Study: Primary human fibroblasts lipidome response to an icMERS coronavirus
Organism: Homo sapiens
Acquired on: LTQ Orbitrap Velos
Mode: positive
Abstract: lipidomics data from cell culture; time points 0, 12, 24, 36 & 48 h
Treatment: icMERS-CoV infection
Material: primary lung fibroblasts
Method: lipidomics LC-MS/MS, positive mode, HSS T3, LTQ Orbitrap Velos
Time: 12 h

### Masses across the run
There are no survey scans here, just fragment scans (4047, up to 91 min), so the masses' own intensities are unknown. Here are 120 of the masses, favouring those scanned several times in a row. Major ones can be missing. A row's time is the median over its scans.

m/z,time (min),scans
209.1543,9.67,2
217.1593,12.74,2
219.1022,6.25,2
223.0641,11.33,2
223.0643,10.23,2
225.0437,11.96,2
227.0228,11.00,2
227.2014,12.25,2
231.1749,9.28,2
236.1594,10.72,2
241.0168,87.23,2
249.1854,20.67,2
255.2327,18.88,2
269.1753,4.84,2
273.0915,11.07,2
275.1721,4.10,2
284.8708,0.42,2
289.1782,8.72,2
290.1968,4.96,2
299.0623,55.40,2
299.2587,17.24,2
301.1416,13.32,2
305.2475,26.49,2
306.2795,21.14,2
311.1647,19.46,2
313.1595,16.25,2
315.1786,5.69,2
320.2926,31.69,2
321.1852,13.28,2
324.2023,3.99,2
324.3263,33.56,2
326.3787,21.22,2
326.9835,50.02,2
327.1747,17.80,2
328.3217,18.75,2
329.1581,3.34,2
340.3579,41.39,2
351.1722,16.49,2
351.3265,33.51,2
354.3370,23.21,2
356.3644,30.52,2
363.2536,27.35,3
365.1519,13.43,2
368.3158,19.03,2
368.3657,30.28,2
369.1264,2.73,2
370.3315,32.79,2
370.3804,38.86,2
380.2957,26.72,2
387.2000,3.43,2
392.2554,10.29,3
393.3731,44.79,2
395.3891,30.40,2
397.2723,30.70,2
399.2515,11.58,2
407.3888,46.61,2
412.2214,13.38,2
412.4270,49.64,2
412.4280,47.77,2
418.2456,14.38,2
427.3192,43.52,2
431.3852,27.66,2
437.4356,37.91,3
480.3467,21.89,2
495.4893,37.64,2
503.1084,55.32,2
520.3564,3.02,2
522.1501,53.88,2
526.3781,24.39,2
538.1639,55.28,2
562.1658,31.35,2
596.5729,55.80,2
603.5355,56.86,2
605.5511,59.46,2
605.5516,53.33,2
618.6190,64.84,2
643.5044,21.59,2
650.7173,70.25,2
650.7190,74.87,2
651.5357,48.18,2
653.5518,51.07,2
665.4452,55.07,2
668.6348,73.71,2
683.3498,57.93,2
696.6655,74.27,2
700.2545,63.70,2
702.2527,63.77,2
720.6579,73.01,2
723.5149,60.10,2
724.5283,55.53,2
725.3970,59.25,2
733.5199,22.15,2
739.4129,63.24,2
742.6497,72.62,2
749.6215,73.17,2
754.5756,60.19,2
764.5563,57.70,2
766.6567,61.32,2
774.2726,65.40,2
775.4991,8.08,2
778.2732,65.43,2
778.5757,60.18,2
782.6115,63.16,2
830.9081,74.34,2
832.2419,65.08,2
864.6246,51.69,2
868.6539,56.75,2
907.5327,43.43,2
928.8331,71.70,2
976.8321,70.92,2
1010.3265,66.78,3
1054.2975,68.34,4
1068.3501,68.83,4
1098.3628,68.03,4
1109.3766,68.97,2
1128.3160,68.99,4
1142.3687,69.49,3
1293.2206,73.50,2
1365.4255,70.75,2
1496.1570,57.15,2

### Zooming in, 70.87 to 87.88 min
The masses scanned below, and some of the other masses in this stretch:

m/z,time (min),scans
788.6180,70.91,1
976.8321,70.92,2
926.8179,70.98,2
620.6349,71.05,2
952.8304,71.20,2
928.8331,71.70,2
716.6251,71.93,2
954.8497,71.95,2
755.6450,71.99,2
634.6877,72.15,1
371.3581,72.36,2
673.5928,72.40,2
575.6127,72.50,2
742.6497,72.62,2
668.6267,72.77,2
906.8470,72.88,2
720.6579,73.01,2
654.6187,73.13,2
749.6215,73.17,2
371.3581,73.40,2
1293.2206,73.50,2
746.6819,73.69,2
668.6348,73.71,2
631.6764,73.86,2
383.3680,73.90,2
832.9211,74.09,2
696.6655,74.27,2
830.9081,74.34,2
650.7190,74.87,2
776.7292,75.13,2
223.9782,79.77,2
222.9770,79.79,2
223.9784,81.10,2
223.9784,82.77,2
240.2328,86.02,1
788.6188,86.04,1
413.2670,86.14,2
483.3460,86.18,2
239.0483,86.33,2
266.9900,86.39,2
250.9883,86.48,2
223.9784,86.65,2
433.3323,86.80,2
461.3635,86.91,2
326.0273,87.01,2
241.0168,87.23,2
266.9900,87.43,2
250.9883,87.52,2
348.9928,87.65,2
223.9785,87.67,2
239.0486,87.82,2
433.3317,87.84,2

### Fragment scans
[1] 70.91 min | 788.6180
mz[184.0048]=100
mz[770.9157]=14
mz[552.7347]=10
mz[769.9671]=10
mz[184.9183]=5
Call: Ion formula probably C44H87NO8P+. A better scan would help confirm this. Some main peaks are unassigned, so the spectrum may be mixed.

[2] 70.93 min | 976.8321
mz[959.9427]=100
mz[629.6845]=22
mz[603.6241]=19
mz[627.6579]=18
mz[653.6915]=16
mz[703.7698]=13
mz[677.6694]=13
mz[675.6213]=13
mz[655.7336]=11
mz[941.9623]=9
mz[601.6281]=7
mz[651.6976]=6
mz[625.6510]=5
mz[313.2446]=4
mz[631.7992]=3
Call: Ion formula probably C63H110NO6+.

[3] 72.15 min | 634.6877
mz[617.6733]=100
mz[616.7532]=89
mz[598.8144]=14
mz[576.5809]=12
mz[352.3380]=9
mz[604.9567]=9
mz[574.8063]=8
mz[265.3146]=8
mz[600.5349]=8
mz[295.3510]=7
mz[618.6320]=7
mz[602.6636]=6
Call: Reads as inorganic or metal-containing ion. Estimated probability 0.65.

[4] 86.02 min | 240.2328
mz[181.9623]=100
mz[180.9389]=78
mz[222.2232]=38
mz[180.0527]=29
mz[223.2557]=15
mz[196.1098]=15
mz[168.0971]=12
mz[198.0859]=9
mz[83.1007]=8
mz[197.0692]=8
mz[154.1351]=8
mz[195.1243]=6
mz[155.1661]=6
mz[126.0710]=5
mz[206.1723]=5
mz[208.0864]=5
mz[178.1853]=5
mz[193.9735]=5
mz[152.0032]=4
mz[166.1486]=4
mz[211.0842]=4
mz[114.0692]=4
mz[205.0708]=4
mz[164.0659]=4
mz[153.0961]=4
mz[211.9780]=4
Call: Ion formula probably C15H30NO+. Some main peaks are unassigned, so the spectrum may be mixed.

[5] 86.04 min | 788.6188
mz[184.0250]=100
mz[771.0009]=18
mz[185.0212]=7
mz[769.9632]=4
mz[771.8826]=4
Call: Ion formula probably C44H87NO8P+. Estimated probability 0.58.
Annotated peaks:
185.0212 C4H10O6P+
184.0250 C7H6NO5+

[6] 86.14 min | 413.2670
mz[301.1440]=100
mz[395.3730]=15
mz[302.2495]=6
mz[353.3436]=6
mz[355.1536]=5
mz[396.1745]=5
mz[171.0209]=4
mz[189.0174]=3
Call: Ion formula probably C24H38NaO4+.

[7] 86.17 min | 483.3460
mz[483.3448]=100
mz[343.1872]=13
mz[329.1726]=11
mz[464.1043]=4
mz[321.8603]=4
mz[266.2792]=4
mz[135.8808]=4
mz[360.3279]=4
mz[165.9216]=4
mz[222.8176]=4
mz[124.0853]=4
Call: Ion formula probably C29H48NaO4+. Another ion of the same compound would help confirm this.

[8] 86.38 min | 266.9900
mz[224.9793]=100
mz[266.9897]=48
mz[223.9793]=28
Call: Reads as inorganic or metal-containing ion. Estimated probability 0.80.

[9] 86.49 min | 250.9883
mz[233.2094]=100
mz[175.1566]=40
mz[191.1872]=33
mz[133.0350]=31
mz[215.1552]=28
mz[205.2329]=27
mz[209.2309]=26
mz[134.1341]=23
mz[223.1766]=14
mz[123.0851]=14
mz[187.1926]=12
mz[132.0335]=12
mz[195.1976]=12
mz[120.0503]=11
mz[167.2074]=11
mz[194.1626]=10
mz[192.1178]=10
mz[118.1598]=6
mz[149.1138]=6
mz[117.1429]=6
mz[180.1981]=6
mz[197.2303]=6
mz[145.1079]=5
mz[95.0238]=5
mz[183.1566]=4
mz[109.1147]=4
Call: Reads as inorganic or metal-containing ion. A better scan would help confirm this. Estimated probability 0.78.

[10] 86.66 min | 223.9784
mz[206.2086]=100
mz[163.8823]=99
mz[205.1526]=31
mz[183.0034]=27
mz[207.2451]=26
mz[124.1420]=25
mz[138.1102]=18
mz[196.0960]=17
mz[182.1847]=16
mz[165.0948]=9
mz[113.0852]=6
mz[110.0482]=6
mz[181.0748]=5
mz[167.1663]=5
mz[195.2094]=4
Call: Reads as inorganic or metal-containing ion. A better scan would help confirm this. Estimated probability 0.78.

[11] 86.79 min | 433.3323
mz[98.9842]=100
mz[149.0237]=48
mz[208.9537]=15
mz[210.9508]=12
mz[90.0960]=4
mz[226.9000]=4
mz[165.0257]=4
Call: Ion formula probably C27H45O4+. Some main peaks are unassigned, so the spectrum may be mixed.

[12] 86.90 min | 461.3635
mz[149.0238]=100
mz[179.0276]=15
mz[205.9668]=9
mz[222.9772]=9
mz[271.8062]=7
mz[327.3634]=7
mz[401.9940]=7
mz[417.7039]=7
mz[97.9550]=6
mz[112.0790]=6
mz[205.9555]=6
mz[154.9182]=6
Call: C29H49O4+; most likely C29H48O4 as [M+H]+. No structure assigned. Estimated probability 0.82. Likely class: Benzene and substituted derivatives.
Structure candidates for C29H48O4 [M+H]+, most likely first:
15% 1-O-decyl 2-O-undecyl benzene-1,2-dicarboxylate, CCCCCCCCCCCOC(=O)c1ccccc1C(=O)OCCCCCCCCCC
5% 2-henicosoxycarbonylbenzoic acid, CCCCCCCCCCCCCCCCCCCCCOC(=O)c1ccccc1C(=O)O
4% 1-O-octyl 2-O-tridecyl benzene-1,2-dicarboxylate, CCCCCCCCCCCCCOC(=O)c1ccccc1C(=O)OCCCCCCCC
76% not listed
Annotated peaks:
149.0238 C8H5O3+

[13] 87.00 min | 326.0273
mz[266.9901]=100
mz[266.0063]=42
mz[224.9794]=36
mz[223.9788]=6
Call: Mass differences fit C2H4O2 to 266.0063. Formula candidates: C12H12N3O4S2+, score 0.58. If right, neutral C12H11N3O4S2, [M+H]+. If C12H12N3O4S2+: fragment formulas: 266.9901 C10H7N2O3S2+, 266.0063 C10H8N3O2S2+, 224.9794 C8H5N2O2S2+, 223.9788 C4H6N3O4S2+.

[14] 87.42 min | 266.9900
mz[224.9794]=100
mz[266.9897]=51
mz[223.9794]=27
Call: Reads as inorganic or metal-containing ion. Estimated probability 0.80.

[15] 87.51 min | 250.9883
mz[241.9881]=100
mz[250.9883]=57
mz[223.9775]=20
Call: Reads as inorganic or metal-containing ion. A better scan would help confirm this. Estimated probability 0.78.

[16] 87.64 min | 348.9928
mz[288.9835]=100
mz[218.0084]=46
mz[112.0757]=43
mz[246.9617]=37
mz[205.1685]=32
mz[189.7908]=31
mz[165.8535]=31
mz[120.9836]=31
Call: Reads as inorganic or metal-containing ion. Estimated probability 0.65.

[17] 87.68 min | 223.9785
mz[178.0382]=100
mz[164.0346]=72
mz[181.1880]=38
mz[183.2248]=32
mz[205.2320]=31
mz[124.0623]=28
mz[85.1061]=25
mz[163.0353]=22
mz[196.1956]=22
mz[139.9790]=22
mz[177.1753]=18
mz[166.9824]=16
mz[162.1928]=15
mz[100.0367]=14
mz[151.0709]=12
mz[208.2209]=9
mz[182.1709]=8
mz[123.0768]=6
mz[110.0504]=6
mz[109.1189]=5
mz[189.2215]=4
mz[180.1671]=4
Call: Reads as inorganic or metal-containing ion. A better scan would help confirm this. Estimated probability 0.78.

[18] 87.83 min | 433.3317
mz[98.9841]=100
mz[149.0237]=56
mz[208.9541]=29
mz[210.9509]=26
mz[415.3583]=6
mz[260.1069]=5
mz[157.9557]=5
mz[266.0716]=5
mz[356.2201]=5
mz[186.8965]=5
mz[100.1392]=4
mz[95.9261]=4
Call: Ion formula probably C27H45O4+. A better scan would help confirm this. Some main peaks are unassigned, so the spectrum may be mixed.

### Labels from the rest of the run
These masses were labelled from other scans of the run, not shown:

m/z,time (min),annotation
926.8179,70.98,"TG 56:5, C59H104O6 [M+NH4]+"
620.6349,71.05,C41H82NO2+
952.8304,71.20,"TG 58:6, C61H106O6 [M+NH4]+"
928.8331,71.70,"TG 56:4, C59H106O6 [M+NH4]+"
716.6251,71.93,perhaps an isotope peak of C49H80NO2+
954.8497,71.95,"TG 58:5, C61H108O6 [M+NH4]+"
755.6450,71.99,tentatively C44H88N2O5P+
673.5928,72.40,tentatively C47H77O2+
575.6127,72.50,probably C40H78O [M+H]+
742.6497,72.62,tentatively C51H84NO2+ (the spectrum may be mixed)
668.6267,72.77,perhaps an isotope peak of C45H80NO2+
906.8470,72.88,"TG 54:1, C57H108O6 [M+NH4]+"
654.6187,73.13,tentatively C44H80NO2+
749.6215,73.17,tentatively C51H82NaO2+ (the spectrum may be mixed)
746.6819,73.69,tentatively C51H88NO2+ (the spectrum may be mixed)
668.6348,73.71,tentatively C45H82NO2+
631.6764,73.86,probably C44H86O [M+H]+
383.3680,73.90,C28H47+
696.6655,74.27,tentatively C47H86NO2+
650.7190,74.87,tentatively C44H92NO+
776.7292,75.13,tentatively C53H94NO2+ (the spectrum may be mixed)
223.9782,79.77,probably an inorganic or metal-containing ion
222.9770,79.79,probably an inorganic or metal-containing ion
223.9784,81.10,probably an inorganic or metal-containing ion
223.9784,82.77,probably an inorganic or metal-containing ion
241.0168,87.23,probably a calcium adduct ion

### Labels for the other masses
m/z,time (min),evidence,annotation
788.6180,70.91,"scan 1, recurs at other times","tentatively C44H87NO8P+ (the spectrum may be mixed) (perhaps background, or a peak's tail)"
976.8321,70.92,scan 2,tentatively C63H110NO6+
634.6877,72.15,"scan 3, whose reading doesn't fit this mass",unknown
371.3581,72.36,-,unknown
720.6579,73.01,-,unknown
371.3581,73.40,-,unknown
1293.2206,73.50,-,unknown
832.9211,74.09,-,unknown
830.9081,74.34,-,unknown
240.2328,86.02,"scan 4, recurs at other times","tentatively C15H30NO+ (the spectrum may be mixed) (perhaps background, or a peak's tail)"
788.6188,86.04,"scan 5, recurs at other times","tentatively C44H87NO8P+ (perhaps background, or a peak's tail)"
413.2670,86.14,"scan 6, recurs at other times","tentatively C24H38NaO4+ (perhaps background, or a peak's tail)"
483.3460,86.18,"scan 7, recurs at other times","tentatively C29H48NaO4+ (perhaps background, or a peak's tail)"
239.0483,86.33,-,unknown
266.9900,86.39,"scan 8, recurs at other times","probably an inorganic or metal-containing ion (perhaps background, or a peak's tail)"
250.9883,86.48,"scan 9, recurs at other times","probably an inorganic or metal-containing ion (perhaps background, or a peak's tail)"
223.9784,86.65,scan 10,probably an inorganic or metal-containing ion
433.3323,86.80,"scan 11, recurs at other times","tentatively C27H45O4+ (the spectrum may be mixed) (perhaps background, or a peak's tail)"
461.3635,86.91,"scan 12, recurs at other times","probably C29H48O4 [M+H]+ (perhaps background, or a peak's tail)"
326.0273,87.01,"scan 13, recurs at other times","unknown (perhaps background, or a peak's tail)"
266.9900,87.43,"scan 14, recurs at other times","probably an inorganic or metal-containing ion (perhaps background, or a peak's tail)"
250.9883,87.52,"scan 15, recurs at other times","probably an inorganic or metal-containing ion (perhaps background, or a peak's tail)"
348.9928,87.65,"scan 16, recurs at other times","probably an inorganic or metal-containing ion (perhaps background, or a peak's tail)"
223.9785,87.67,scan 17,probably an inorganic or metal-containing ion
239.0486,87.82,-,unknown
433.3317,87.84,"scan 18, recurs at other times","tentatively C27H45O4+ (the spectrum may be mixed) (perhaps background, or a peak's tail)"